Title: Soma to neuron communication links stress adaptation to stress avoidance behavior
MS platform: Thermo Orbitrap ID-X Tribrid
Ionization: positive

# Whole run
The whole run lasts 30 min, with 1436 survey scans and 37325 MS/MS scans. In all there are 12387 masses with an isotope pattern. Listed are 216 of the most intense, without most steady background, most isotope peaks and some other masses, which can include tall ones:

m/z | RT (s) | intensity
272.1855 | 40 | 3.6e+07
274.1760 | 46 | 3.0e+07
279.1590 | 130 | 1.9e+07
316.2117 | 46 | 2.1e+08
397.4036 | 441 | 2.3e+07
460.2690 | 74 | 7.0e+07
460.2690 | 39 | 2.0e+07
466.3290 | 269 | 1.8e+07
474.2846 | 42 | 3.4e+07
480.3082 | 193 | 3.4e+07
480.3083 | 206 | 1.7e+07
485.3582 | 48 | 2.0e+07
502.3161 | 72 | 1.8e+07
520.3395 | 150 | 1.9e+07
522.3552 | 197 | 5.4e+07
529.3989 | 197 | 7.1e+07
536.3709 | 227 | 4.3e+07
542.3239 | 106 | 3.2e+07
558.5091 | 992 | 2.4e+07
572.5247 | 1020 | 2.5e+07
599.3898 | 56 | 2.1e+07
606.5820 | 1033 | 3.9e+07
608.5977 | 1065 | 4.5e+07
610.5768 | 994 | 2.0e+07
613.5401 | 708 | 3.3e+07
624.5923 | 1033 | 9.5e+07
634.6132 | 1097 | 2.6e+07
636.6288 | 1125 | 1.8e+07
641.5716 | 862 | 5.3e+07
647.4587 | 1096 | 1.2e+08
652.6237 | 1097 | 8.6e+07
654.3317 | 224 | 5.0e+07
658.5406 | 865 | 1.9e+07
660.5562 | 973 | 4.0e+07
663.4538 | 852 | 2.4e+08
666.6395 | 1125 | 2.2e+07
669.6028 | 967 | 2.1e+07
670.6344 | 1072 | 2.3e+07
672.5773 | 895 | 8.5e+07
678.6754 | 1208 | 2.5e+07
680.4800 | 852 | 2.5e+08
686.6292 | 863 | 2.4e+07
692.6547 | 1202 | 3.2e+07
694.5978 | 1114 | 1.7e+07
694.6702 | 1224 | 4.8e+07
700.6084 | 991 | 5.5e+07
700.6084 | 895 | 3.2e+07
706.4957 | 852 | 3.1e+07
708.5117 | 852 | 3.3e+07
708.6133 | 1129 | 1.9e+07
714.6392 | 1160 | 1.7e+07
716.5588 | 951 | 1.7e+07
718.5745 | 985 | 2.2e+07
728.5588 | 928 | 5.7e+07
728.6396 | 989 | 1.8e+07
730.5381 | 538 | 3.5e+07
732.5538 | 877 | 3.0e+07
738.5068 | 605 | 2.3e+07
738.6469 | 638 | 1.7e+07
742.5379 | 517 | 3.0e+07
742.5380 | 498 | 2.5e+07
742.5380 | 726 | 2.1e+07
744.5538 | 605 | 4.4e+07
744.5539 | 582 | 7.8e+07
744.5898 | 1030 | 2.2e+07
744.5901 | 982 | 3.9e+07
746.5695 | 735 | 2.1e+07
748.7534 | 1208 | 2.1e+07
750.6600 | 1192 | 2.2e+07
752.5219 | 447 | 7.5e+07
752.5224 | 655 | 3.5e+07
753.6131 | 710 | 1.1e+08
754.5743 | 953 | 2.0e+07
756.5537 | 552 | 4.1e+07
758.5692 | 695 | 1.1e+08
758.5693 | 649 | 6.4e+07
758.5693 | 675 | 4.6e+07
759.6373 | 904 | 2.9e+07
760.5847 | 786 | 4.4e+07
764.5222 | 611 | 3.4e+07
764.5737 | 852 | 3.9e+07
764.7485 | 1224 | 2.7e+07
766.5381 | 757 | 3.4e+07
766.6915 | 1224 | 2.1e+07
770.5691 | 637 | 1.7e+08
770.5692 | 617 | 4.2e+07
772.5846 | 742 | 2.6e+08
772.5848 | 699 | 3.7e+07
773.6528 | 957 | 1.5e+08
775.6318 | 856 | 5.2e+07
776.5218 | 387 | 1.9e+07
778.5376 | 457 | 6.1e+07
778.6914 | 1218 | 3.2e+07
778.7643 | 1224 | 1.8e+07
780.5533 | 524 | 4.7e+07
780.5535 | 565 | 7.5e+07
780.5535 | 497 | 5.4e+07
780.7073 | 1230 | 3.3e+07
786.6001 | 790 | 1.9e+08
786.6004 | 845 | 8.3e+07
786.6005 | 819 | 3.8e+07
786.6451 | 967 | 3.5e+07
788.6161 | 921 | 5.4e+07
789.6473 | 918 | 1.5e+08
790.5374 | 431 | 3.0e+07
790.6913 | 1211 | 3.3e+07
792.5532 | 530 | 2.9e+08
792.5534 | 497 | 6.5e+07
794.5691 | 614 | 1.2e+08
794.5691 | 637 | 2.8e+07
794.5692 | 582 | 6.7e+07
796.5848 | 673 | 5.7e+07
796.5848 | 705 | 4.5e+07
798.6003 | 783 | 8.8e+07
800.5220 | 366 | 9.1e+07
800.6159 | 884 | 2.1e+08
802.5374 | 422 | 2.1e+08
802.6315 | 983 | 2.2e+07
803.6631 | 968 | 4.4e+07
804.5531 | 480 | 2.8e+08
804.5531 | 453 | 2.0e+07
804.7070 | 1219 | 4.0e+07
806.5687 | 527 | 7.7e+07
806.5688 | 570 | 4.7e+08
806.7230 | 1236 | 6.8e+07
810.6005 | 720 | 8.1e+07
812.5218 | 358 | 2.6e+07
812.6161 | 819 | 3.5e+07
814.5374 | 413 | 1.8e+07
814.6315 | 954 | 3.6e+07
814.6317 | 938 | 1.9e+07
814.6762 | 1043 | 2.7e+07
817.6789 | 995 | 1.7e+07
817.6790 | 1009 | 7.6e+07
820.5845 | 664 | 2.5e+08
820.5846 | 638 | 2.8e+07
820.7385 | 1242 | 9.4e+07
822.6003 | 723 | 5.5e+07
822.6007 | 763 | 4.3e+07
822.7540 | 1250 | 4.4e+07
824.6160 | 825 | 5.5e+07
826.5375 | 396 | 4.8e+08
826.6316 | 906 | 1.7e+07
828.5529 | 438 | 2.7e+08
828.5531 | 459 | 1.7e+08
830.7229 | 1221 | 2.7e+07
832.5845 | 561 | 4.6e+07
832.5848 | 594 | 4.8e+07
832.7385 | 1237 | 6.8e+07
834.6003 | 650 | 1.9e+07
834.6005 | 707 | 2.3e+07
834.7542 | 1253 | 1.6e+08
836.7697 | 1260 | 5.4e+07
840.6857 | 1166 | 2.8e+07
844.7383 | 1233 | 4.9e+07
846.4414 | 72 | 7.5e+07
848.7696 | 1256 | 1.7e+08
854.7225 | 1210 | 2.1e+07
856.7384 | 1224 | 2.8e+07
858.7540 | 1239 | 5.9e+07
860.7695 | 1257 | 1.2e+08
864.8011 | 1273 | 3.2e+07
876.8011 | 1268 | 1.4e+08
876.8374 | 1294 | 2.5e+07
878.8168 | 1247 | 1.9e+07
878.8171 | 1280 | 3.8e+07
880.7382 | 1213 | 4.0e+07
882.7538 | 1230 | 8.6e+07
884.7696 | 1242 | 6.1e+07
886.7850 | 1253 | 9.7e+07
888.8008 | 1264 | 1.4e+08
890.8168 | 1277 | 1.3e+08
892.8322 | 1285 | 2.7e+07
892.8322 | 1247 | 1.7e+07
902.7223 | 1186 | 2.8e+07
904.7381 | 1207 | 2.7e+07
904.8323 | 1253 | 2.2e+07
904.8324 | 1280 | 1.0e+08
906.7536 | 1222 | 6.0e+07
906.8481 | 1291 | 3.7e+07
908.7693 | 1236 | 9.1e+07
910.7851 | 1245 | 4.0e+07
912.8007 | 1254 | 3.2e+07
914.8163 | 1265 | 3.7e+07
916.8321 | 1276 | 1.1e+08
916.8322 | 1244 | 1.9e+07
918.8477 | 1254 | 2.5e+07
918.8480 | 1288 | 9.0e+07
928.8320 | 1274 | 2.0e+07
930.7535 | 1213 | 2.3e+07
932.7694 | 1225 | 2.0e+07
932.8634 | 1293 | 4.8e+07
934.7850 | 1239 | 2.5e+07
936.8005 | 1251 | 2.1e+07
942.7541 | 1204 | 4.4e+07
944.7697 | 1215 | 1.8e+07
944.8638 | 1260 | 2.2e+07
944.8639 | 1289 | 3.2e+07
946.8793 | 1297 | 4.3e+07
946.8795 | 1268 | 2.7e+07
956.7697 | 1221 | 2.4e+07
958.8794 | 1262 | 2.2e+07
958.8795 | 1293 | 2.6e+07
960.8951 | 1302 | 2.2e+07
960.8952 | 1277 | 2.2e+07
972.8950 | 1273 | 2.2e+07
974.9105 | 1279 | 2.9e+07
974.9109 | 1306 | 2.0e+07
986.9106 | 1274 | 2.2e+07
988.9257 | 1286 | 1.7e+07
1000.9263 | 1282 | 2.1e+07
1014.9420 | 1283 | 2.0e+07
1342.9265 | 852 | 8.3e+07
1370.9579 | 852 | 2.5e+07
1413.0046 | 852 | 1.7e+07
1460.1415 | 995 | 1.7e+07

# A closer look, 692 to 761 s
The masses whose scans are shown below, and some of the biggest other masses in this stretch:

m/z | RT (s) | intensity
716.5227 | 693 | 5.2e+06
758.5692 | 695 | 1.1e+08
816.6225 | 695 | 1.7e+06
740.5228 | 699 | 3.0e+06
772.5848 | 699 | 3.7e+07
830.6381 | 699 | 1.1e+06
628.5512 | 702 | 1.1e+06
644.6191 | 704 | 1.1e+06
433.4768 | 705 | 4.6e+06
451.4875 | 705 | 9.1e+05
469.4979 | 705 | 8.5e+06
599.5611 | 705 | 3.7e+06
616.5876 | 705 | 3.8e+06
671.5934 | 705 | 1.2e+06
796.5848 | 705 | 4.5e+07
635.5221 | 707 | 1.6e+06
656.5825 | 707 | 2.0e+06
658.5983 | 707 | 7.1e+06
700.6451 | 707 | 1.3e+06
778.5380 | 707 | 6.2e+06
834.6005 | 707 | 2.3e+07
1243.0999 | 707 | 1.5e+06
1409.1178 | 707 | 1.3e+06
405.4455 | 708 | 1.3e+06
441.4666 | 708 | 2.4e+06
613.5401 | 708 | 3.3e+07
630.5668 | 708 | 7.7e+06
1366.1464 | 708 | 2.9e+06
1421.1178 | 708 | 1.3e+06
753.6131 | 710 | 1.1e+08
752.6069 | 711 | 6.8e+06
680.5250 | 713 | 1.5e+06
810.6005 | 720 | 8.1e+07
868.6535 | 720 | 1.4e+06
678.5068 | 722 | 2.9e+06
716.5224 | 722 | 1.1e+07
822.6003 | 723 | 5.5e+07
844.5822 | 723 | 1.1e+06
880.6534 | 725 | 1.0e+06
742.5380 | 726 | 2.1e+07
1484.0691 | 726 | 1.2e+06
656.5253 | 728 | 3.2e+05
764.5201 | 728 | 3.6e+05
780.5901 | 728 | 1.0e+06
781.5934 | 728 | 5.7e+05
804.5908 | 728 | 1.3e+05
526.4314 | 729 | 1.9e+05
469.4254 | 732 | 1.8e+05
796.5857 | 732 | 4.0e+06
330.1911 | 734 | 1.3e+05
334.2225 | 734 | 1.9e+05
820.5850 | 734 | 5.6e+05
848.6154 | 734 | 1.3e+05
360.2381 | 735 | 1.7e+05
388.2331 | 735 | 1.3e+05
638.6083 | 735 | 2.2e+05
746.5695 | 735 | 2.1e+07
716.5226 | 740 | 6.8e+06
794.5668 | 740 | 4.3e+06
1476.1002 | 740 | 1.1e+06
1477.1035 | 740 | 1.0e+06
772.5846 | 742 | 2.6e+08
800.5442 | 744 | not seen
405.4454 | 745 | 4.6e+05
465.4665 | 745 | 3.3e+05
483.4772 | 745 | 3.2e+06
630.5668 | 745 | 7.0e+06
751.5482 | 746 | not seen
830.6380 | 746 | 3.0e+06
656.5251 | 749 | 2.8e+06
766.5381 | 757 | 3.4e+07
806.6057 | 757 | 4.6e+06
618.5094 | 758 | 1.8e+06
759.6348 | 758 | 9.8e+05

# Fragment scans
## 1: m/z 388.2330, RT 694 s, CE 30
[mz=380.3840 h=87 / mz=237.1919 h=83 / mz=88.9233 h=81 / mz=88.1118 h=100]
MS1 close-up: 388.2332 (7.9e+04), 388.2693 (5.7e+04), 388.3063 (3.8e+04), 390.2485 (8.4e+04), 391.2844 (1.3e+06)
Tentative composition C19H34NO7+. Another ion of the same compound would help confirm this. The spectrum may be mixed.

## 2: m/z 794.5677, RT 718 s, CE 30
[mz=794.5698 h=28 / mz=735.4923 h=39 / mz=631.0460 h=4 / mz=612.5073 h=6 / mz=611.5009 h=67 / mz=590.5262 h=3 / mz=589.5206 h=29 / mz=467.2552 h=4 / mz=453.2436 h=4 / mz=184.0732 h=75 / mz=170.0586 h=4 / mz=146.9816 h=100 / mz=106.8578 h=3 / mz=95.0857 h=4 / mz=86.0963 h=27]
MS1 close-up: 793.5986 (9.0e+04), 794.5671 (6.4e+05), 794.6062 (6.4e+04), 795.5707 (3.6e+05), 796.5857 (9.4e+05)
Tentative composition C43H82NNaO8P+. Estimated probability 0.67.
Peak assignments: 86.0963 C5H12N+ | 146.9816 C2H5NaO4P+ | 589.5206 C41H67NO+• | 735.4923 C40H73NaO8P+ loss of C3H9N | 794.5698 C43H82NNaO8P+ precursor

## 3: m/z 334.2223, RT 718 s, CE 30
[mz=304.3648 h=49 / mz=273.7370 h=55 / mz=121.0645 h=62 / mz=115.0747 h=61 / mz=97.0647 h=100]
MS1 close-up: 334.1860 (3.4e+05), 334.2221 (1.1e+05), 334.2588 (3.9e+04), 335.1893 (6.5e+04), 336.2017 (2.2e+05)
Tentative composition C16H32NO6+. Estimated probability 0.64. The spectrum may be mixed.
Peak assignments: 97.0647 C6H9O+ | 115.0747 C6H11O2+ | 121.0645 C8H9O+

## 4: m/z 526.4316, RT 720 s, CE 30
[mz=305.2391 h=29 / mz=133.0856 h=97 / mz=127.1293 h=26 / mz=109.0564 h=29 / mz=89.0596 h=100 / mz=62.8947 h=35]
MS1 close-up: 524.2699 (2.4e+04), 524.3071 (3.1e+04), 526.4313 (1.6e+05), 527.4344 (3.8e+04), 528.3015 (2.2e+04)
Tentative composition C27H60NO8+. Estimated probability 0.53.

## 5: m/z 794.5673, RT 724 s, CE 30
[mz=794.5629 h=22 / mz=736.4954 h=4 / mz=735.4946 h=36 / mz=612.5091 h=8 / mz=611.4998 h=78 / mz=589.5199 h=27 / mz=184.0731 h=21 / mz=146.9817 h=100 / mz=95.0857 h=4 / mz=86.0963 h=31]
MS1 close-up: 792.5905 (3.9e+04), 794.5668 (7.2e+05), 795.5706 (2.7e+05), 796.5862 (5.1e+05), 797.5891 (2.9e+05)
Tentative composition C43H82NNaO8P+. Estimated probability 0.67.
Peak assignments: 86.0963 C5H12N+ | 146.9817 C2H5NaO4P+ | 794.5629 C43H82NNaO8P+ precursor

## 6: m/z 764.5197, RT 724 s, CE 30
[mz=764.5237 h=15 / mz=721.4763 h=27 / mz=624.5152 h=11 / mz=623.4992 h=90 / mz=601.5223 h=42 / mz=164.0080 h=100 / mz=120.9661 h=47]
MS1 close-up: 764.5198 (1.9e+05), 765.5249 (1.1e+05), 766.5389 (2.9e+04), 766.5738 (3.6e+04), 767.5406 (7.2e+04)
Ion C41H76NNaO8P+, likely [M+Na]+ of C41H76NO8P; structure open. Estimated probability 0.98.
Peak assignments: 164.0080 C2H8NNaO4P+ | 623.4992 C39H68NaO4+ loss of C2H8NO4P | 721.4763 C39H71NaO8P+ loss of C2H5N | 764.5237 C41H76NNaO8P+ precursor

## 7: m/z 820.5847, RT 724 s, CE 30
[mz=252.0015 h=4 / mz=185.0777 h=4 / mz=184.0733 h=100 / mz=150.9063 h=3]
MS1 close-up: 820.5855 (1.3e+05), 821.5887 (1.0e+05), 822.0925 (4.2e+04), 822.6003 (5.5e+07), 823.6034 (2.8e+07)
Ion C47H83NO8P+, likely [M+H]+ of C47H82NO8P; structure open. Estimated probability 0.89.
Peak assignments: 184.0733 C5H15NO4P+

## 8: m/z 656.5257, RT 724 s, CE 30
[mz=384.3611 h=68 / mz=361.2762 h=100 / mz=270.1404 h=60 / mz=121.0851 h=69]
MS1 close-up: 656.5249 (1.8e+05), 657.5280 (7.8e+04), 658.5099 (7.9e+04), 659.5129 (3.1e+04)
Tentative composition C41H70NO5+. This scan alone may not settle the call. Estimated probability 0.72.
Peak assignments: 121.0851 C5H13O3+ | 270.1404 C21H18+• | 384.3611 C27H46N+

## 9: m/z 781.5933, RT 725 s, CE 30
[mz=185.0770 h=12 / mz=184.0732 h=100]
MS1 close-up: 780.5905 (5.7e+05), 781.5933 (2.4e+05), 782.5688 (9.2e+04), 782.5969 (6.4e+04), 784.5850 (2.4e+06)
Tentative composition C45H83NO7P+.

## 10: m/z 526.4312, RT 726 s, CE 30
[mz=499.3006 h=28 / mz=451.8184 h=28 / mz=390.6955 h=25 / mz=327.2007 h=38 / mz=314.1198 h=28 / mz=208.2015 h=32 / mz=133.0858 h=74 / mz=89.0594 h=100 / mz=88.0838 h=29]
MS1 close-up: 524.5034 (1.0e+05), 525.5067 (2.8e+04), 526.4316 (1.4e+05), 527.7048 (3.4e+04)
Tentative composition C27H60NO8+. Estimated probability 0.55.
Chance of each structure for C27H56O8 [M+NH4]+: CCCCCCCCCCCCCOCCOCCOCCOCCOCCOCCOCCO: 0.10 | something else: 0.90
Peak assignments: 327.2007 C14H31O8+ loss of C13H29N

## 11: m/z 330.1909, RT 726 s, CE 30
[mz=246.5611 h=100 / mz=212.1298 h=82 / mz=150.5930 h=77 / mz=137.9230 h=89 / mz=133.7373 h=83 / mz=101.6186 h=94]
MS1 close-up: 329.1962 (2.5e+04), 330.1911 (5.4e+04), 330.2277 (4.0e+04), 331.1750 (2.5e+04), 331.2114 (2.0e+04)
Tentative composition C16H28NO6+. This scan alone may not settle the call. Some main peaks are unassigned, so the spectrum may be mixed.

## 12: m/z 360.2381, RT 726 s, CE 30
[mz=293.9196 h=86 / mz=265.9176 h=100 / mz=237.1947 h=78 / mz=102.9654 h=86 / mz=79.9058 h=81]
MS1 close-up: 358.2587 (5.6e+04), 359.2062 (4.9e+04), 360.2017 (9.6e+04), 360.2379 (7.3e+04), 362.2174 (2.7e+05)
Tentative composition C18H34NO6+. Another ion of the same compound would help confirm this. Some main peaks are unassigned, so the spectrum may be mixed. The spectrum may be mixed.

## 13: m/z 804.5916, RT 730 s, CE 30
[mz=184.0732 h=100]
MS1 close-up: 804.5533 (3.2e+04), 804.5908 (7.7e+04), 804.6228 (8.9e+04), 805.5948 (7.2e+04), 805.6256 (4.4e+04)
Ion C47H83NO7P+, likely [M+H]+ of C47H82NO7P; structure open. Estimated probability 0.95.
Peak assignments: 184.0732 C5H15NO4P+

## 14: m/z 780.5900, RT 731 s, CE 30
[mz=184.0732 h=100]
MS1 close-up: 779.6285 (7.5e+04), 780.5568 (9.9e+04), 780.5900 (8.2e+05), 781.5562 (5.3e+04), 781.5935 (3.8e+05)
Composition C45H83NO7P+; not identified further. Estimated probability 0.99.
Peak assignments: 184.0732 C5H15NO4P+

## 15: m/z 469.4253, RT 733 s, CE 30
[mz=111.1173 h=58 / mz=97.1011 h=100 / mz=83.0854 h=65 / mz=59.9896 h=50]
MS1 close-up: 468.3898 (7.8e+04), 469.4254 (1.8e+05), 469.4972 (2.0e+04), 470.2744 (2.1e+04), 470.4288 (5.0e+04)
Composition C29H57O4+; not identified further. Estimated probability 0.97.
Chance of each structure for C29H56O4 [M+H]+: 2-ethylhexyl 12-propanoyloxyoctadecanoate, CCCCCCC(CCCCCCCCCCC(=O)OCC(CC)CCCC)OC(=O)CC: 0.34 | something else: 0.66
Peak assignments: 83.0854 C6H11+ | 97.1011 C7H13+ | 111.1173 C8H15+

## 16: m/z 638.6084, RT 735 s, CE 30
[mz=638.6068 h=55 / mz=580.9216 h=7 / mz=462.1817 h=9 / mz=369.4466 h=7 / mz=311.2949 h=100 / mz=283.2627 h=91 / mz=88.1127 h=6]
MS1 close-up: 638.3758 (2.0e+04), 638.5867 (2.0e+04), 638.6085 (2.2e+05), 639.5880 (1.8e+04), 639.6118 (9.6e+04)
Tentative composition C40H80NO4+.

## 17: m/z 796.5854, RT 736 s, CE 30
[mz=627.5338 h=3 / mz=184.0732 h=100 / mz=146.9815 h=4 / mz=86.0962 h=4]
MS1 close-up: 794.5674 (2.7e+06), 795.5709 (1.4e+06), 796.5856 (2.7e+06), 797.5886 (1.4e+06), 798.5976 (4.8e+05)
Ion C45H83NO8P+, likely [M+H]+ of C45H82NO8P; structure open. Estimated probability 0.97.
Peak assignments: 86.0962 C5H12N+ | 184.0732 C5H15NO4P+

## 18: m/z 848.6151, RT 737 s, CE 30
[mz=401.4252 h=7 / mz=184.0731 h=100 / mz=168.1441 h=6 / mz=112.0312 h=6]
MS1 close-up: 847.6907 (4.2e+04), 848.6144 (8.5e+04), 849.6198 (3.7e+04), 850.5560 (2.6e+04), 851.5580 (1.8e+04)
Ion C49H87NO8P+, likely [M+H]+ of C49H86NO8P; structure open. Estimated probability 0.72.
Peak assignments: 184.0731 C5H15NO4P+

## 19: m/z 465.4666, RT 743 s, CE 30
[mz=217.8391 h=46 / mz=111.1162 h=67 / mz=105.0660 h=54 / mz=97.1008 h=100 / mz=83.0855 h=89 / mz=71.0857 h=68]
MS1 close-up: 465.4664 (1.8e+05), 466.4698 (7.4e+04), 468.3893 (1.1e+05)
Tentative composition C31H61O2+. Estimated probability 0.62.
Peak assignments: 71.0857 C5H11+ | 83.0855 C6H11+ | 97.1008 C7H13+ | 111.1162 C8H15+

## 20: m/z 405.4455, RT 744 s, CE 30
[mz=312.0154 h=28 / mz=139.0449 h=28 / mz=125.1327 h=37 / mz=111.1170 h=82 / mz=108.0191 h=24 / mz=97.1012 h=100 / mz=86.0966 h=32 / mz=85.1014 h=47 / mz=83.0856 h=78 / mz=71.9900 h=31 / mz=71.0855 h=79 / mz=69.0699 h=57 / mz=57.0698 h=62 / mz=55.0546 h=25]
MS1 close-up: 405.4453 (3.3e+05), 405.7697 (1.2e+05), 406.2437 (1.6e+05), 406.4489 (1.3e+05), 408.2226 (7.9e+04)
Fragments with one fitting formula: 125.1327 C9H17+, 111.1170 C8H15+, 108.0191 C4H2N3O+, 97.1012 C7H13+, 86.0966 C5H12N+, 85.1014 C6H13+, 83.0856 C6H11+, 71.0855 C5H11+, 69.0699 C5H9+, 57.0698 C4H9+, 55.0546 C4H7+. Often a marker: 86.0966 (leucine or isoleucine immonium); isomers are possible. Formula: undetermined. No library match.

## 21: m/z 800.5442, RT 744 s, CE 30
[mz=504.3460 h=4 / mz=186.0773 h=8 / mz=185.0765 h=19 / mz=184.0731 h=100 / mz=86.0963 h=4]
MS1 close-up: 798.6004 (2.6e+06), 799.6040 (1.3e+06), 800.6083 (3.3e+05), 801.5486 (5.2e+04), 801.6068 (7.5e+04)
Ion C43H79NO10P+, likely [M+H]+ of C43H78NO10P; structure open. Estimated probability 0.77.
Peak assignments: 184.0731 C5H15NO4P+

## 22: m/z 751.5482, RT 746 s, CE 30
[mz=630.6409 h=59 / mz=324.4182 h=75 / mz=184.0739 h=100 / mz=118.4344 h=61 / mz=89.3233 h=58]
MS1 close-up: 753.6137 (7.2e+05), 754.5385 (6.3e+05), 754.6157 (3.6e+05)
Tentative composition C43H77NO7P+. What was isolated is the M+1 isotope of that ion.

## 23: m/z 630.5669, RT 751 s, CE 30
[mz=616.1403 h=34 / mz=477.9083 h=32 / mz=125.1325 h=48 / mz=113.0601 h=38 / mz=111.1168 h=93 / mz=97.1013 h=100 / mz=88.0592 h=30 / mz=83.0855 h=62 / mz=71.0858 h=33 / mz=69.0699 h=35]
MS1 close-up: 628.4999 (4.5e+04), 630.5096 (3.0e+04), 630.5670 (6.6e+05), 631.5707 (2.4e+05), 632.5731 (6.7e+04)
Ion C37H76NO6+, likely [M+NH4]+ of C37H72O6; structure open. Estimated probability 0.92.
Chance of each structure for C37H72O6 [M+NH4]+: CC(CCCCCCCCCCCCCCCCCCCCCCCCCCCCC(=O)O)OC1OC(C)C(O)CC1O: 0.17 | something else: 0.83
Peak assignments: 69.0699 C5H9+ | 71.0858 C5H11+ | 83.0855 C6H11+ | 97.1013 C7H13+ | 111.1168 C8H15+ | 113.0601 C6H9O2+ | 125.1325 C9H17+

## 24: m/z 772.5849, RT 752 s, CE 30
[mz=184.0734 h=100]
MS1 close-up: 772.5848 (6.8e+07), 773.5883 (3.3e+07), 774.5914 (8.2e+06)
Ion C43H83NO8P+, likely [M+H]+ of C43H82NO8P; structure open. Estimated probability 0.99. Likely class: Glycerophospholipids.
Peak assignments: 184.0734 C5H15NO4P+

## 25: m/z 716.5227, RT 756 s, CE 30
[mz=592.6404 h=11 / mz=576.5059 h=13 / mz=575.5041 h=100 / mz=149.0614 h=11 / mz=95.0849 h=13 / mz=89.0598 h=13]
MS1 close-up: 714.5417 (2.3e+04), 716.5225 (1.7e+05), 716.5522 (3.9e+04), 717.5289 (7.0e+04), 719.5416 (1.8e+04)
PE 34:2, C39H74NO8P, [M+H]+; phosphatidylethanolamine by its class-specific fragments. Only the total of carbons and double bonds is known.
Peak assignments: 95.0849 C7H11+

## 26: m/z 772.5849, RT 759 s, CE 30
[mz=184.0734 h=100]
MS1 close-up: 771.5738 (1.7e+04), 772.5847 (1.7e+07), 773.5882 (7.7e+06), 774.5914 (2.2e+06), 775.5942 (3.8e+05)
Ion C43H83NO8P+, likely [M+H]+ of C43H82NO8P; structure open. Estimated probability 0.99.
Peak assignments: 184.0734 C5H15NO4P+

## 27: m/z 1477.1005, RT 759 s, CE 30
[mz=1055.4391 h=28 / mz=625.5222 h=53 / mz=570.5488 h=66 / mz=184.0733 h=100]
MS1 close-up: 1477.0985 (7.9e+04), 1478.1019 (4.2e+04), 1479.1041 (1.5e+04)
Composition C80H156N3O16P2+; not identified further. Another ion of the same compound would help confirm this. Some main peaks are unassigned, so the spectrum may be mixed.

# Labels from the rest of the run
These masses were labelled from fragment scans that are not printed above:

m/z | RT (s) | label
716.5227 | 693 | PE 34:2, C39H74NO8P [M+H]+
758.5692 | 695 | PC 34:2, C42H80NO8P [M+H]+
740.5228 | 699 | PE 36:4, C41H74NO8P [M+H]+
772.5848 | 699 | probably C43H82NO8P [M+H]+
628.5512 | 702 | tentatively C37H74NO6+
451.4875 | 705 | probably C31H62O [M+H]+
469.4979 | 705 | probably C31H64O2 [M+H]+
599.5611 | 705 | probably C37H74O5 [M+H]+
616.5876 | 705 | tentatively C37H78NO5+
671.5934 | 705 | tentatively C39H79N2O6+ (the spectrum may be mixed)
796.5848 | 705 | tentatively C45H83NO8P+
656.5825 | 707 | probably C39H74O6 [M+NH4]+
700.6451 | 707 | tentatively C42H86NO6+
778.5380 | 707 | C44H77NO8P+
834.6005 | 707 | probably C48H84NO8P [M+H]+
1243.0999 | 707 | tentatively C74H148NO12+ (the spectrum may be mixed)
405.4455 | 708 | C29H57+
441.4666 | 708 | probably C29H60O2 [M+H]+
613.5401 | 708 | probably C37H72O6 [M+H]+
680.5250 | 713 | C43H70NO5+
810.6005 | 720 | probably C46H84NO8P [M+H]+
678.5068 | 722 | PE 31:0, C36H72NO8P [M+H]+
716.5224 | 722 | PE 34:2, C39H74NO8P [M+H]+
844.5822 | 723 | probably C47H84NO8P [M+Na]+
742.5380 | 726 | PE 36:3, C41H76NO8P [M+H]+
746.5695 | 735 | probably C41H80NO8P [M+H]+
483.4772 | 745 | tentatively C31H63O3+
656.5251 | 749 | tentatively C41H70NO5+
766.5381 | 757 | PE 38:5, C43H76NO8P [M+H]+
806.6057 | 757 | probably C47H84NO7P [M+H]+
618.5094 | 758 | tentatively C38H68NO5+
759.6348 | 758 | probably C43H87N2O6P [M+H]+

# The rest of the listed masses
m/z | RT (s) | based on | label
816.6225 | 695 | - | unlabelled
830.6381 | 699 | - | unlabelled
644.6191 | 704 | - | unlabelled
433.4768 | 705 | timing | probably [M+H-2H2O]+ of the molecule that gives 469.4979 (C31H64O2)
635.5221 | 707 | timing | probably [M+Na]+ of the molecule that gives 613.5401 (C37H72O6)
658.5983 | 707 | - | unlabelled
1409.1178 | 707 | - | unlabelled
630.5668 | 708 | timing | probably [M+NH4]+ of the molecule that gives 613.5401 (C37H72O6)
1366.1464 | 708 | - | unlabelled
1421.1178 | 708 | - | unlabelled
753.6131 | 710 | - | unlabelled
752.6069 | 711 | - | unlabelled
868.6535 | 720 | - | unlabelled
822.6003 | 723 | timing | probably [M+H]+ of the molecule that gives 844.5822 (C47H84NO8P)
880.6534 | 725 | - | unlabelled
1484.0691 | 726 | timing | probably [2M+H]+ of the molecule that gives 742.5380 (PE 36:3)
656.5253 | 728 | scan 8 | tentatively C41H70NO5+
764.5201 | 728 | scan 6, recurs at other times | probably C41H76NO8P [M+Na]+ (perhaps background, or a peak's tail)
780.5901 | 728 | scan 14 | C45H83NO7P+
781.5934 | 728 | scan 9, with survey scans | probably an isotope peak of 780.5901
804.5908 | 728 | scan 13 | probably C47H82NO7P [M+H]+
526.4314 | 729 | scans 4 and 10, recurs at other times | tentatively C27H60NO8+ (perhaps background, or a peak's tail)
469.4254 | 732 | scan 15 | C29H57O4+
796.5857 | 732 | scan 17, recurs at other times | probably C45H82NO8P [M+H]+ (perhaps background, or a peak's tail)
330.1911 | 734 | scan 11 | tentatively C16H28NO6+ (the spectrum may be mixed)
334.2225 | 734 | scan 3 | tentatively C16H32NO6+ (the spectrum may be mixed)
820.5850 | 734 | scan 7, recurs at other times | probably C47H82NO8P [M+H]+ (perhaps background, or a peak's tail)
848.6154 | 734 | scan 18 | probably C49H86NO8P [M+H]+
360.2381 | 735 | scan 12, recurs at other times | tentatively C18H34NO6+ (the spectrum may be mixed) (perhaps background, or a peak's tail)
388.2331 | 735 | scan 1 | tentatively C19H34NO7+ (the spectrum may be mixed)
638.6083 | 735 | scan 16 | tentatively C40H80NO4+
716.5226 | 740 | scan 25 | PE 34:2, C39H74NO8P [M+H]+
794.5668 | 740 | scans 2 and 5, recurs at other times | tentatively C43H82NNaO8P+ (perhaps background, or a peak's tail)
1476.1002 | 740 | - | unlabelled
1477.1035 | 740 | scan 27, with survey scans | probably an isotope peak of 1476.1002, and not the ion that its scan alone suggests
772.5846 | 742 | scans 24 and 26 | probably C43H82NO8P [M+H]+
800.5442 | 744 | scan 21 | probably C43H78NO10P [M+H]+ (not in the survey scan, so doubtful)
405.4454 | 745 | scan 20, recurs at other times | unlabelled (perhaps background, or a peak's tail)
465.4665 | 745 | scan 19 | tentatively C31H61O2+
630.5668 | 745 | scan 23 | probably C37H72O6 [M+NH4]+
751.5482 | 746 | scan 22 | perhaps an isotope peak of C43H77NO7P+ (not in the survey scan, so doubtful)
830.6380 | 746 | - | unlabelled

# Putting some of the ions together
- At 705 s, 2 masses probably come from one molecule, C31H64O2: 469.4979 [M+H]+ and 433.4768 [M+H-2H2O]+.
- At 708 s, 3 masses probably come from one molecule, C37H72O6: 613.5401 [M+H]+, 635.5221 [M+Na]+ and 630.5668 [M+NH4]+.
- At 723 s, 2 masses probably come from one molecule, C47H84NO8P: 844.5822 [M+Na]+ and 822.6003 [M+H]+.
- At 726 s, 2 masses probably come from one molecule, PE 36:3 (C41H76NO8P): 742.5380 [M+H]+ and 1484.0691 [2M+H]+.